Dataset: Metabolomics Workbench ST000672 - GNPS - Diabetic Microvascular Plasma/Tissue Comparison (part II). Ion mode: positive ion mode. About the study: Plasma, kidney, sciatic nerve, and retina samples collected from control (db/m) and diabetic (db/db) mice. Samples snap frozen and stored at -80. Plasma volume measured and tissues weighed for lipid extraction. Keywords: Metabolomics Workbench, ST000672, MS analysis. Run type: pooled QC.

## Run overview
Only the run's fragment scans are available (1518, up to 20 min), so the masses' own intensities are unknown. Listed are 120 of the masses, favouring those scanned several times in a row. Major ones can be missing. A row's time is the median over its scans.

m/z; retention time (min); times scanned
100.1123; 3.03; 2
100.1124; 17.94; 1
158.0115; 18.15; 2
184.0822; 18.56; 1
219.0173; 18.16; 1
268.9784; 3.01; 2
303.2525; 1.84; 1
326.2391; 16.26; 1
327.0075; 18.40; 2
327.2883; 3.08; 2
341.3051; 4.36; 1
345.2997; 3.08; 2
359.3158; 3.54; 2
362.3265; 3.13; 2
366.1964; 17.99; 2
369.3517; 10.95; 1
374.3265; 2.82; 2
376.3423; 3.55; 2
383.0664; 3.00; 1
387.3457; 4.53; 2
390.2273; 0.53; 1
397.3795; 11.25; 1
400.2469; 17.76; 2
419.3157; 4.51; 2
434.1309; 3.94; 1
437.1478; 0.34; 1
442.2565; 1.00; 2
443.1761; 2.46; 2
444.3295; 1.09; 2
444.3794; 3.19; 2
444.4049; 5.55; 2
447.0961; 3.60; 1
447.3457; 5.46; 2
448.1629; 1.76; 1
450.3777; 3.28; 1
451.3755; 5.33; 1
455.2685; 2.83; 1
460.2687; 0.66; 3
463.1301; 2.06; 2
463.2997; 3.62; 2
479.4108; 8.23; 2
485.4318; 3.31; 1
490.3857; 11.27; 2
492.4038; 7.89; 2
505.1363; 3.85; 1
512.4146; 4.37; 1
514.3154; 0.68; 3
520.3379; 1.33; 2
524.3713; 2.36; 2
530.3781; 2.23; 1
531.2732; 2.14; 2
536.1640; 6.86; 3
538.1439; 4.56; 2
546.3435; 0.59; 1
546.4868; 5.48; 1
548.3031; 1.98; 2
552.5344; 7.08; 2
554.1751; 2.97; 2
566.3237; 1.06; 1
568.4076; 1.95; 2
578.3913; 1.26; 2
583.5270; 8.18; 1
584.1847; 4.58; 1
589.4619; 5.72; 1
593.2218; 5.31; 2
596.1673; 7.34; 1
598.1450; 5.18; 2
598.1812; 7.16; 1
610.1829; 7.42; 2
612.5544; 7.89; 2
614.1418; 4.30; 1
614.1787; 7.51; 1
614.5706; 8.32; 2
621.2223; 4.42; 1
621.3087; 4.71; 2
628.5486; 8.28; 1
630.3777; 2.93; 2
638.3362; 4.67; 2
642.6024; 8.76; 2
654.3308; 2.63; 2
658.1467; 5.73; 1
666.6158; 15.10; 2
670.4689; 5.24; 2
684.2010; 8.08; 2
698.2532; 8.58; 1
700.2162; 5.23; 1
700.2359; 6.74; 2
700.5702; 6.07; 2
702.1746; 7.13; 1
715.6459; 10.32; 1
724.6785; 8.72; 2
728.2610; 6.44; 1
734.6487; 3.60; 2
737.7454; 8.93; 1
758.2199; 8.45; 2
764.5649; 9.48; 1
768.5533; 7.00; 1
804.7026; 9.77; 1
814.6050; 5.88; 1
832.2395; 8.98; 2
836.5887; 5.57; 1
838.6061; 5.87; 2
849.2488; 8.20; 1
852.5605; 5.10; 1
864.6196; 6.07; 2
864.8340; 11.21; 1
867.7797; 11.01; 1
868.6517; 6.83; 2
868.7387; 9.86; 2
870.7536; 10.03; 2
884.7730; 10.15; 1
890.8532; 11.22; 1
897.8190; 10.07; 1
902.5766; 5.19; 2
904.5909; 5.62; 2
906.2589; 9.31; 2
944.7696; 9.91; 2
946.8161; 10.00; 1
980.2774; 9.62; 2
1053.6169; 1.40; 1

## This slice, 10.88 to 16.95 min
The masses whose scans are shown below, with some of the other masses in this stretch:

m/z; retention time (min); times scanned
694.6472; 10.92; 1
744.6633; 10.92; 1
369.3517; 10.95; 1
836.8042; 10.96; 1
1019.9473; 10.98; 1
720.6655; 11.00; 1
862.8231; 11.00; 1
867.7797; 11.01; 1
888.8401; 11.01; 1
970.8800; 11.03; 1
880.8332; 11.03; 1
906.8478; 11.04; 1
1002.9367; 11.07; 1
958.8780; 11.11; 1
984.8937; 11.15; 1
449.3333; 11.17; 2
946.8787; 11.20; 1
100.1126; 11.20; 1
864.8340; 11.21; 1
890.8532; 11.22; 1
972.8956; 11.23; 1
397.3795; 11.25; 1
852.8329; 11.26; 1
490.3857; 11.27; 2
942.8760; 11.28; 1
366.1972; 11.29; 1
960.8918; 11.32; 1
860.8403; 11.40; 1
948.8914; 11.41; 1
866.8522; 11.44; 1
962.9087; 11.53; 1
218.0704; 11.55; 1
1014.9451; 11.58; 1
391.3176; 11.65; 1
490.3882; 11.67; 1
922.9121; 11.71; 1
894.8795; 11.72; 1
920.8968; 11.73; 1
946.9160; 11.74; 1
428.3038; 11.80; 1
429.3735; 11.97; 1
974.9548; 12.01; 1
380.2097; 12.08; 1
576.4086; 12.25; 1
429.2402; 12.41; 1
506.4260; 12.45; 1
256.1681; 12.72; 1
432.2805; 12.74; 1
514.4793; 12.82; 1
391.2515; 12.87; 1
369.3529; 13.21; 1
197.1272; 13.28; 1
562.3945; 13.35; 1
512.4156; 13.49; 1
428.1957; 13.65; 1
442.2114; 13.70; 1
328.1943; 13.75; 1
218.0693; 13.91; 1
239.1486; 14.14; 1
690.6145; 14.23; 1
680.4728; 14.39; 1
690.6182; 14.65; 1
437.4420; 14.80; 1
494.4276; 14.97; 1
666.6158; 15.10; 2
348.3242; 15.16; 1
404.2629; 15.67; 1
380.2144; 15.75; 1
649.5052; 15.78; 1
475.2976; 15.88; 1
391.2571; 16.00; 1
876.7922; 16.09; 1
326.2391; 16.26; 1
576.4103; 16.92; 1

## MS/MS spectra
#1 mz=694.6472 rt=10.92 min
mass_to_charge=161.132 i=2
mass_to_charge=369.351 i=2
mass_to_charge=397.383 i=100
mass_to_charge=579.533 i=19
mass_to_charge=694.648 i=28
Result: [M+NH4]+ of C47H80O2: SE 29:1/18:2, CCCCCC=CCC=CCCCCCCCC(=O)OC1CCC2(C)C(=CCC3C2CCC2(C)C(C(C)CCC(CC)C(C)C)CCC32)C1, or an isomer much like it. (p = 0.93).
Fragment ions:
397.383 = C29H49+
694.648 = C47H84NO2+ (precursor)
Chance of each structure for C47H80O2 [M+NH4]+:
46% SE 29:1/18:2, CCCCCC=CCC=CCCCCCCCC(=O)OC1CCC2(C)C(=CCC3C2CCC2(C)C(C(C)CCC(CC)C(C)C)CCC32)C1
9% CCCCCC1CC1CC1CC1CCCCCCCC(=O)OC1CCC2(C)C(=CCC3C2CCC2(C)C(C(C)CCCC(C)C)CCC32)C1
45% not listed

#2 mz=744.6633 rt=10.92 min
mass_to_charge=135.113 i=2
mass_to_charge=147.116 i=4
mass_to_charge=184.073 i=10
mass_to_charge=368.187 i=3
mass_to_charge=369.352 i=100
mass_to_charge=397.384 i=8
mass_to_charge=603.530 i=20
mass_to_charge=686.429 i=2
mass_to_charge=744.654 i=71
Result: [M+NH4]+ of CE 24:5, C51H82O2 (rule-based lipid annotation). The chain is known only by its carbons and double bonds.
Fragment ions:
369.352 = C27H45+
397.384 = C29H49+

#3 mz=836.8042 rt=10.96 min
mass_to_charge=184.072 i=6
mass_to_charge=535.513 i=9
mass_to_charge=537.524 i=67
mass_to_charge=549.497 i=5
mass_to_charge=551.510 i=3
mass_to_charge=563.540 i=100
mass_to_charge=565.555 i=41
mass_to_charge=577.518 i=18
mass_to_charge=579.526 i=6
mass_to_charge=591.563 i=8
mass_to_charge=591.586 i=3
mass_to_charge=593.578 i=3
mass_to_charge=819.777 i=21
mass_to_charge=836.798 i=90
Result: C53H102O5, [M+NH4]+: TG O-50:1 or an isomer (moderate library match).
Fragment ions:
537.524 = C35H69O3+
563.540 = C37H71O3+
565.555 = C37H73O3+

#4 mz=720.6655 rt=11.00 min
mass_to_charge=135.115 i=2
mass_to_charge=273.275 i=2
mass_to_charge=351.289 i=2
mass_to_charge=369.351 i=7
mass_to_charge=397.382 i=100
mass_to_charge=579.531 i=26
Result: Tentatively the lipid CE 22:3 (C49H82O2, [M+NH4]+). This scan alone may not settle the call. (p = 0.76).
Fragment ions:
369.351 = C27H45+
397.382 = C29H49+

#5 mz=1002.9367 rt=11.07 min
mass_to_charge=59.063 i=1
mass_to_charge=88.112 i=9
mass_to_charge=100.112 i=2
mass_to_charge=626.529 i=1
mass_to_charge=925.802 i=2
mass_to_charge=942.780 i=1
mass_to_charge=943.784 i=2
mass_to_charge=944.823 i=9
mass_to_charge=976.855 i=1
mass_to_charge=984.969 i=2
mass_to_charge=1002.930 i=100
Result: Low-mass fragments fit 100.112 C6H14N+, 88.112 C5H14N+.

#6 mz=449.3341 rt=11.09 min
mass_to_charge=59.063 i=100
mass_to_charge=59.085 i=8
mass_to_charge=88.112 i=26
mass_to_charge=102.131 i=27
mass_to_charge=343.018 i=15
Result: Low-mass fragments fit 88.112 C5H14N+, 59.085 C4H11+.

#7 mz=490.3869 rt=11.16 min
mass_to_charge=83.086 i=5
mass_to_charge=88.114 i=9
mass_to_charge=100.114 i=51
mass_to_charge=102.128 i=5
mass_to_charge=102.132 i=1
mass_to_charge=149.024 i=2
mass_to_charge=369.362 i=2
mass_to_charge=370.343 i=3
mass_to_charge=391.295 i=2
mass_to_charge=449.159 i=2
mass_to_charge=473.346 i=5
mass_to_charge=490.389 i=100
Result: Low-mass fragments fit 102.128 C6H16N+, 83.086 C6H11+.

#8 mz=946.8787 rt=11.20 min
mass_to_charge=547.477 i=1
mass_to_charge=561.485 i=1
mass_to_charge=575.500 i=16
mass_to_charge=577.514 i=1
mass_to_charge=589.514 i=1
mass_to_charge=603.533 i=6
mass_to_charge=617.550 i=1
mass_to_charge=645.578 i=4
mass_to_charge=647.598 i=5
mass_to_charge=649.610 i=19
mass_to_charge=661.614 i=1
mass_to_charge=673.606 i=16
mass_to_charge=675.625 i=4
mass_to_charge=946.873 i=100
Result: Level 4: C60H116NO6+.
Fragment ions:
547.477 = C35H63O4+
561.485 = C36H65O4+
575.500 = C37H67O4+
603.533 = C39H71O4+
617.550 = C40H73O4+
645.578 = C42H77O4+
647.598 = C42H79O4+
649.610 = C42H81O4+
661.614 = C43H81O4+
673.606 = C43H79NO4+•
675.625 = C44H83O4+
946.873 = C60H116NO6+ (precursor)

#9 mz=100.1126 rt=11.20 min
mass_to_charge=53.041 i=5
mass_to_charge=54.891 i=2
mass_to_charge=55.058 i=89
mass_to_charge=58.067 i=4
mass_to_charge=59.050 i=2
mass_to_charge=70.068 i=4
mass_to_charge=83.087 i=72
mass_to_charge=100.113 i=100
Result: Composition C6H14N+; not identified further. Possibly formed in the source.

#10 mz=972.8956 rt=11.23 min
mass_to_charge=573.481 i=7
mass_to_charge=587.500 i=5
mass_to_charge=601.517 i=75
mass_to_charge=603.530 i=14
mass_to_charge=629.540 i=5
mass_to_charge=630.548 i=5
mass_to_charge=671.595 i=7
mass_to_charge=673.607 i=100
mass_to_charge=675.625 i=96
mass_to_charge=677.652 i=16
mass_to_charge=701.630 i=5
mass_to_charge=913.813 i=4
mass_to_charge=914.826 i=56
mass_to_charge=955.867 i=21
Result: Composition C62H118NO6+; not identified further. (p = 1.00).
Fragment ions:
601.517 = C39H69O4+
630.548 = C40H72NO4+
671.595 = C44H79O4+
673.607 = C43H79NO4+•
675.625 = C44H83O4+
914.826 = C58H108NO6+
955.867 = C62H115O6+

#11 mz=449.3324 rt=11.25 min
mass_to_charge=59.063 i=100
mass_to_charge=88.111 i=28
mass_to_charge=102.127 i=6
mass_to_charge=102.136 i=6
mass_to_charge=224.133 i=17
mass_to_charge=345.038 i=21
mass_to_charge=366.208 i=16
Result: Low-mass fragments fit 102.127 C6H16N+, 88.111 C5H14N+.

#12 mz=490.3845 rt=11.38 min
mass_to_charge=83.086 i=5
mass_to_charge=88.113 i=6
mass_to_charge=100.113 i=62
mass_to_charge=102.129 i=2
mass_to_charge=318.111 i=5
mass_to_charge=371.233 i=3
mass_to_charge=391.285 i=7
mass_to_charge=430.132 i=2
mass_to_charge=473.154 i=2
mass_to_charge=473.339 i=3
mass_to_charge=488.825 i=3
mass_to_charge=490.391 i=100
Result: Likely formula C30H51NO4 ([M+H]+, ion C30H52NO4+). (p = 0.85).
Fragment ions:
83.086 = C6H11+
88.113 = C5H14N+
100.113 = C6H14N+
391.285 = C24H39O4+
490.391 = C30H52NO4+ (precursor)

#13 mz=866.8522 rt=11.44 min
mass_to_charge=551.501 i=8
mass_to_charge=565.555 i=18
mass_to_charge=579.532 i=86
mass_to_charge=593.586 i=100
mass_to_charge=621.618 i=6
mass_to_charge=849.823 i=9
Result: Best ion formula, uncertain: C55H112NO5+.
Fragment ions:
565.555 = C37H73O3+
593.586 = C39H77O3+
621.618 = C41H81O3+
849.823 = C55H109O5+

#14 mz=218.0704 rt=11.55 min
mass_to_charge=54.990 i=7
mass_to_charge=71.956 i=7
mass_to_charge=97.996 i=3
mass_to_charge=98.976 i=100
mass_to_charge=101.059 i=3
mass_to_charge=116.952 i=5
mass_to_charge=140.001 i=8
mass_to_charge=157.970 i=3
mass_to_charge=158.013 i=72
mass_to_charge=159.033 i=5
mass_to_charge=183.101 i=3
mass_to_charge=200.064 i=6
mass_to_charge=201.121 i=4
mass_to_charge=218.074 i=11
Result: Likely calcium adduct ion: CaC7H16NO4+. (p = 0.62)

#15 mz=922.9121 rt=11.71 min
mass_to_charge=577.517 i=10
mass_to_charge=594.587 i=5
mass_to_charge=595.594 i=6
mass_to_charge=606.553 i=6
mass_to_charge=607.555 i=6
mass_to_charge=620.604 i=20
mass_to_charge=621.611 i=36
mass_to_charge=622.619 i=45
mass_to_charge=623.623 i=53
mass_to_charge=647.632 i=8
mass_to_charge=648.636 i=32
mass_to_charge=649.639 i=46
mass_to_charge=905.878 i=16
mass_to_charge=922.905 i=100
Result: Best ion formula, uncertain: C59H118NO5+. What was isolated is the M+2 isotope of that ion. (p = 0.65)

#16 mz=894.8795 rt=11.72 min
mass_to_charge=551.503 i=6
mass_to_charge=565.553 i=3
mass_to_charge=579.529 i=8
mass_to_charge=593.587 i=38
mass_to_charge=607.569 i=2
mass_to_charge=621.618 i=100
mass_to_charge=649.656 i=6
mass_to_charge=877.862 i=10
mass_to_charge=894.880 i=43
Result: Best ion formula, uncertain: C57H116NO5+.
Fragment ions:
593.587 = C39H77O3+
621.618 = C41H81O3+
877.862 = C57H113O5+
894.880 = C57H116NO5+ (precursor)

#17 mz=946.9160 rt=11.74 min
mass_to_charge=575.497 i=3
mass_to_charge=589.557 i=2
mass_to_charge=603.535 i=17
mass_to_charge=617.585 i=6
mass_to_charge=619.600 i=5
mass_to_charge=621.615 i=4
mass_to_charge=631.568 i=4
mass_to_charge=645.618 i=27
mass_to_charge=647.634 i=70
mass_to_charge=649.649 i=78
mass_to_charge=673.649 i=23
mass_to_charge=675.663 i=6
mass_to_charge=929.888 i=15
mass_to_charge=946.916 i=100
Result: Best ion formula, uncertain: C61H120NO5+.
Fragment ions:
617.585 = C41H77O3+
619.600 = C41H79O3+
621.615 = C41H81O3+
645.618 = C43H81O3+
647.634 = C43H83O3+
649.649 = C43H85O3+
673.649 = C45H85O3+
675.663 = C45H87O3+
929.888 = C61H117O5+
946.916 = C61H120NO5+ (precursor)

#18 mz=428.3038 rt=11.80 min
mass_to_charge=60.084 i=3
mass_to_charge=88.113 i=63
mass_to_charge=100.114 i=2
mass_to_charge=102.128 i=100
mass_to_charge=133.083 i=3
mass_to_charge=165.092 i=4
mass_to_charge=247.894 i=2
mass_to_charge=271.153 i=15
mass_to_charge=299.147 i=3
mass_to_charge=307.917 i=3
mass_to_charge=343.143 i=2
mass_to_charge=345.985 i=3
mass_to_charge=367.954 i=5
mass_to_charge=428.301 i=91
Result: Low-mass fragments fit 102.128 C6H16N+, 88.113 C5H14N+.

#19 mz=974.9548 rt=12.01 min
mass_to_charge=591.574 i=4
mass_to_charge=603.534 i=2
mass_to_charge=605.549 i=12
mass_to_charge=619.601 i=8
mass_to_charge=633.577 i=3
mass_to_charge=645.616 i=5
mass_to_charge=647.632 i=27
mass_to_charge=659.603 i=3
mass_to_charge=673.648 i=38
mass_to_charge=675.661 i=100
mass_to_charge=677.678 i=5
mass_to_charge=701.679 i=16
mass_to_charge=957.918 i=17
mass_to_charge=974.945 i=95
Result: Best ion formula, uncertain: C63H124NO5+.
Fragment ions:
605.549 = C39H73O4+
619.601 = C41H79O3+
645.616 = C43H81O3+
647.632 = C43H83O3+
673.648 = C45H85O3+
675.661 = C45H87O3+
677.678 = C45H89O3+
701.679 = C47H89O3+
957.918 = C63H121O5+
974.945 = C63H124NO5+ (precursor)

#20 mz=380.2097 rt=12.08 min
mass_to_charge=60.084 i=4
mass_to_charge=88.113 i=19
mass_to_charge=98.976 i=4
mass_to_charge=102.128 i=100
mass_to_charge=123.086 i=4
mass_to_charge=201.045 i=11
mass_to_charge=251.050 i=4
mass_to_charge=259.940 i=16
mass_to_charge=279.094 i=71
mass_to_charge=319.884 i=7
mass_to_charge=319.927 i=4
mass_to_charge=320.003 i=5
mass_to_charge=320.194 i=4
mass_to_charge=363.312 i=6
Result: Low-mass fragments fit 102.128 C6H16N+, 88.113 C5H14N+.

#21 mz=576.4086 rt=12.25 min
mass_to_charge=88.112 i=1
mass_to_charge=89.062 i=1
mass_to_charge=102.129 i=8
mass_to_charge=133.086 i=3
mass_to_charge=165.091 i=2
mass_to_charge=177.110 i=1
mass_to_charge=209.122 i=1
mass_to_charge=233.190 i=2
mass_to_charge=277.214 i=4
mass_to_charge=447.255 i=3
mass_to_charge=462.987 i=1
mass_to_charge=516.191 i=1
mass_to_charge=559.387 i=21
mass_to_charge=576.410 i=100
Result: Composition C30H58NO9+; not identified further. (p = 0.96).
Fragment ions:
133.086 = C6H13O3+
165.091 = C10H13O2+
233.190 = C16H25O+
559.387 = C30H55O9+
576.410 = C30H58NO9+ (precursor)

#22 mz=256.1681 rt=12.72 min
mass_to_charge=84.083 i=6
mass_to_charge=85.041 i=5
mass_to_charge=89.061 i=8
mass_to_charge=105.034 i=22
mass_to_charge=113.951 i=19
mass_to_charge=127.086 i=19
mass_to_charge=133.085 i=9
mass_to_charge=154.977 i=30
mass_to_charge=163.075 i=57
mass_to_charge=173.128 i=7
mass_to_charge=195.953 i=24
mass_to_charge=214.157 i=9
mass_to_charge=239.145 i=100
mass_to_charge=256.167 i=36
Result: Low-mass fragments fit 89.061 C4H9O2+, 85.041 C3H5N2O+.

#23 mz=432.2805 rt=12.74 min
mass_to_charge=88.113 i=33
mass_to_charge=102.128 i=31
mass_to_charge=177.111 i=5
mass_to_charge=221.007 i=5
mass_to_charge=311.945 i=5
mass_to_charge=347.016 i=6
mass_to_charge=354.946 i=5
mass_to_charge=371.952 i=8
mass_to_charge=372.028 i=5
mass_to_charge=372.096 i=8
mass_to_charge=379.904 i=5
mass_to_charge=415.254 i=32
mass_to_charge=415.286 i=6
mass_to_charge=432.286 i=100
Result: Neutral losses: NH3 to 415.254. Low-mass fragments fit 102.128 C6H16N+, 88.113 C5H14N+.

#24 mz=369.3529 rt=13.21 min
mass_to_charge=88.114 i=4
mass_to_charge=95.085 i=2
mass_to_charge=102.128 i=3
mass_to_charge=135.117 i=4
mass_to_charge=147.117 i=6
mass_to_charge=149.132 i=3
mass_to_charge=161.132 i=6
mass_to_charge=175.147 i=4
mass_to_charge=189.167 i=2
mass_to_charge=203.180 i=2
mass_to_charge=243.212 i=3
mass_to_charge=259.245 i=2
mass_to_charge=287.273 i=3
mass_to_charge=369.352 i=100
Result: Best ion formula, uncertain: C27H45+. (p = 0.80).
Fragment ions:
95.085 = C7H11+
135.117 = C10H15+
147.117 = C11H15+
149.132 = C11H17+
161.132 = C12H17+
175.147 = C13H19+
203.180 = C15H23+
243.212 = C18H27+
287.273 = C21H35+
369.352 = C27H45+ (precursor)

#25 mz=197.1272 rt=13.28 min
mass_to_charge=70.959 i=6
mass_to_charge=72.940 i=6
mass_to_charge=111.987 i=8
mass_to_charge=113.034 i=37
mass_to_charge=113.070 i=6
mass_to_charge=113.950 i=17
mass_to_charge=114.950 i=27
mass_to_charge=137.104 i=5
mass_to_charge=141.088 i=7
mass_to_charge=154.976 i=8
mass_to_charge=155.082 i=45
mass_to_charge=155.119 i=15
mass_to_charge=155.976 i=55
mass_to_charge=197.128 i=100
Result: Best ion formula, uncertain: C10H17N2O2+. This spectrum alone may not be enough to confirm it.

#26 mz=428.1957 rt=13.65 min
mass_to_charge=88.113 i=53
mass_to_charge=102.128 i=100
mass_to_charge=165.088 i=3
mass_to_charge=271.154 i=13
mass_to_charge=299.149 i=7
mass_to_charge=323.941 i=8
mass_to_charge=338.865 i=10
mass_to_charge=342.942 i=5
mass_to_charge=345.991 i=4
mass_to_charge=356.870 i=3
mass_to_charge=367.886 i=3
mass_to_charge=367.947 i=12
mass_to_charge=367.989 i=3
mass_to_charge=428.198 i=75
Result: Low-mass fragments fit 102.128 C6H16N+, 88.113 C5H14N+.

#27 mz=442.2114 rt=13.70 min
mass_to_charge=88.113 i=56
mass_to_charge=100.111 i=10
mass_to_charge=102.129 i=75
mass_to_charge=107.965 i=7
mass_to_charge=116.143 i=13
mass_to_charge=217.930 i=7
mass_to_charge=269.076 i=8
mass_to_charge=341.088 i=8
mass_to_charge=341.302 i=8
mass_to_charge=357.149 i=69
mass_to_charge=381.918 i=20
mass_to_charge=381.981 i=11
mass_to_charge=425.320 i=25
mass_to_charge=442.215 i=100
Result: Tentative formulas, best first: C27H28N3O3+, score 0.17. Low-mass fragments fit 116.143 C7H18N+, 102.129 C6H16N+, 100.111 C6H14N+, 88.113 C5H14N+.

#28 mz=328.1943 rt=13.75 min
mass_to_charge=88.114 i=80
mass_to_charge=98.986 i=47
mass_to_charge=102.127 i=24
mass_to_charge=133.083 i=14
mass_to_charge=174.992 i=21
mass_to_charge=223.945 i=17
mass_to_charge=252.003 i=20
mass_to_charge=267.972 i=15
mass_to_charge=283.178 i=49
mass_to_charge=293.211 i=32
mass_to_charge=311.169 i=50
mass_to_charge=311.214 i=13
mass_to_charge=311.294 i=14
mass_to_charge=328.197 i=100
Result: Neutral losses: NH3 to 311.169. Low-mass fragments fit 102.127 C6H16N+.

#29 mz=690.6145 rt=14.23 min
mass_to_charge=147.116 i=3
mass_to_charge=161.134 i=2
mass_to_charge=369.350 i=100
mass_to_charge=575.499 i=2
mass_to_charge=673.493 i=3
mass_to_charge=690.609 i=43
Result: Level 3: CE 20:4 | C47H76O2 | [M+NH4]+.
Fragment ions:
369.350 = C27H45+

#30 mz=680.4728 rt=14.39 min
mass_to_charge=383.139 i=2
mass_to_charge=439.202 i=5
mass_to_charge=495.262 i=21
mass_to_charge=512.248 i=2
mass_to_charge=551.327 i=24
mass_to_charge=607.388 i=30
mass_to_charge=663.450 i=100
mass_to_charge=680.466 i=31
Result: [M+NH4]+ of C42H63O4P; probably Tris(2,4-di-tert-butylphenyl)phosphate, CC(C)(C)c1ccc(OP(=O)(Oc2ccc(C(C)(C)C)cc2C(C)(C)C)Oc2ccc(C(C)(C)C)cc2C(C)(C)C)c(C(C)(C)C)c1 or a near isomer. (p = 0.78). Class: Organic phosphoric acids and derivatives.
Fragment ions:
439.202 = C26H32O4P+
551.327 = C34H48O4P+
663.450 = C42H64O4P+
Chance of each structure for C42H63O4P [M+NH4]+:
36% Tris(2,4-di-tert-butylphenyl)phosphate, CC(C)(C)c1ccc(OP(=O)(Oc2ccc(C(C)(C)C)cc2C(C)(C)C)Oc2ccc(C(C)(C)C)cc2C(C)(C)C)c(C(C)(C)C)c1
4% tris(3,5-ditert-butylphenyl) phosphate, CC(C)(C)c1cc(OP(=O)(Oc2cc(C(C)(C)C)cc(C(C)(C)C)c2)Oc2cc(C(C)(C)C)cc(C(C)(C)C)c2)cc(C(C)(C)C)c1
60% not listed

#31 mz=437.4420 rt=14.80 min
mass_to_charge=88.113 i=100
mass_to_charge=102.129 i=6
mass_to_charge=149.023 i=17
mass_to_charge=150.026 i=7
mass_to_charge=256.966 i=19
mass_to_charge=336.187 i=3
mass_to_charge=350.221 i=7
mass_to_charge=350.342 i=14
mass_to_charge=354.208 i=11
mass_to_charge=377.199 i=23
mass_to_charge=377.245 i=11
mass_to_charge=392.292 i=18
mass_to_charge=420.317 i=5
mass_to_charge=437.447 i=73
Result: Low-mass fragments fit 102.129 C6H16N+, 88.113 C5H14N+.

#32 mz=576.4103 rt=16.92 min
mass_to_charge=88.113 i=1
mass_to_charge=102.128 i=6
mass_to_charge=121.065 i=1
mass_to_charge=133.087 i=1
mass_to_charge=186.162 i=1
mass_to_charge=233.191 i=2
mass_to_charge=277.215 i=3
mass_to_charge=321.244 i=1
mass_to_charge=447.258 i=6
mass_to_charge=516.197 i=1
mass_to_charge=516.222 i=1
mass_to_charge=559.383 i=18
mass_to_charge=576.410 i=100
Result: Composition C30H58NO9+; not identified further. (p = 0.96).
Fragment ions:
133.087 = C6H13O3+
233.191 = C16H25O+
277.215 = C18H29O2+
447.258 = C22H39O9+
559.383 = C30H55O9+
576.410 = C30H58NO9+ (precursor)

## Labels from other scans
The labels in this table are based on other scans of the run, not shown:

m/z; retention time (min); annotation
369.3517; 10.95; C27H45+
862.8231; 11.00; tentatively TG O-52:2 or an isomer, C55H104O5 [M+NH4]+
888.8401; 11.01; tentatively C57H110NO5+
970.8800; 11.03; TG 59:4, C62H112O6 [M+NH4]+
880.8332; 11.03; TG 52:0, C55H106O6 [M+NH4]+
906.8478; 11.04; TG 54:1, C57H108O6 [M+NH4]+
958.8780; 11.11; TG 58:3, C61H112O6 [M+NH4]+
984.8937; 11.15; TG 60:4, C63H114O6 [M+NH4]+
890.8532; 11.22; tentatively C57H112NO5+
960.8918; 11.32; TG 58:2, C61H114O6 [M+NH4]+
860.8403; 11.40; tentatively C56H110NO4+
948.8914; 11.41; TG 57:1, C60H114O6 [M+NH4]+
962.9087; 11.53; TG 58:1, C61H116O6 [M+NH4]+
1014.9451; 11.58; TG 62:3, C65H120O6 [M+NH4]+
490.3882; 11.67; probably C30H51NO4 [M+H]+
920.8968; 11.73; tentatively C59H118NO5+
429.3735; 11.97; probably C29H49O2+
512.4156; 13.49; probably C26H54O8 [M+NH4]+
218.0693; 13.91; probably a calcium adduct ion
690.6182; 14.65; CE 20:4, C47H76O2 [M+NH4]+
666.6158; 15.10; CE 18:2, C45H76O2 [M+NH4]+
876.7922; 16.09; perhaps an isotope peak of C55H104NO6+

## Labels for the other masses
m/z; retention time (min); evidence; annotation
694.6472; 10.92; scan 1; SE 29:1/18:2 or an isomer, C47H80O2 [M+NH4]+
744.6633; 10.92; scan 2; CE 24:5, C51H82O2 [M+NH4]+
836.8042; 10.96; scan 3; tentatively TG O-50:1 or an isomer, C53H102O5 [M+NH4]+
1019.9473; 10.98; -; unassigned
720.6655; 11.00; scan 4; tentatively CE 22:3, C49H82O2 [M+NH4]+
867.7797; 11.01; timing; probably [M+Na]+ of the molecule that gives 862.8231 (tentatively TG O-52:2 or an isomer)
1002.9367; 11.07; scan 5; unassigned
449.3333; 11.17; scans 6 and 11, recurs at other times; unassigned (perhaps background, or a peak's tail)
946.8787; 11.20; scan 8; C60H116NO6+
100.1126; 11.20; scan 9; probably C6H14N+
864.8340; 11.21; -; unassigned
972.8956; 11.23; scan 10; C62H118NO6+
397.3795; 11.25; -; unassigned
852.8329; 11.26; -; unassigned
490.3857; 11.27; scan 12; probably C30H51NO4 [M+H]+
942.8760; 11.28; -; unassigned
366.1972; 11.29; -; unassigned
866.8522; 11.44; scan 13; tentatively C55H112NO5+
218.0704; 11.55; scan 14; probably a calcium adduct ion
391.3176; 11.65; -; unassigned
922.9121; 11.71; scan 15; perhaps an isotope peak of C59H118NO5+
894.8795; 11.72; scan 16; tentatively C57H116NO5+
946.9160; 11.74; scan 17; tentatively C61H120NO5+
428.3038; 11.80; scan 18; unassigned
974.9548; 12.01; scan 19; tentatively C63H124NO5+
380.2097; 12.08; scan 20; unassigned
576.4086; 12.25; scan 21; C30H58NO9+
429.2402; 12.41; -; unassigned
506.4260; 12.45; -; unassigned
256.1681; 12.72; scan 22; unassigned
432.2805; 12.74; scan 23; unassigned
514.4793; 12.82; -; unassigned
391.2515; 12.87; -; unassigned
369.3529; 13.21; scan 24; tentatively C27H45+
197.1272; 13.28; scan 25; tentatively C10H17N2O2+
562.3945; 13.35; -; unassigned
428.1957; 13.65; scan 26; unassigned
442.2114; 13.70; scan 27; unassigned
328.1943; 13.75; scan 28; unassigned
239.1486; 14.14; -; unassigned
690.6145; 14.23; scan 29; CE 20:4, C47H76O2 [M+NH4]+
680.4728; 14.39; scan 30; likely Tris(2,4-di-tert-butylphenyl)phosphate or an isomer, C42H63O4P [M+NH4]+, usually a lab contaminant
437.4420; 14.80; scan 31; unassigned
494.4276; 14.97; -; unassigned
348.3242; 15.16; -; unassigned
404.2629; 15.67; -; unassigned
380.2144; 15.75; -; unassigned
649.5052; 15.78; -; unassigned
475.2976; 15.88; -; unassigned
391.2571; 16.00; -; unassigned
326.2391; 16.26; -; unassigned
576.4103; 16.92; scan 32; C30H58NO9+

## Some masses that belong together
- At 11.00 min, 2 masses probably come from one molecule, tentatively TG O-52:2 or an isomer (C55H104O5): 862.8231 [M+NH4]+ and 867.7797 [M+Na]+.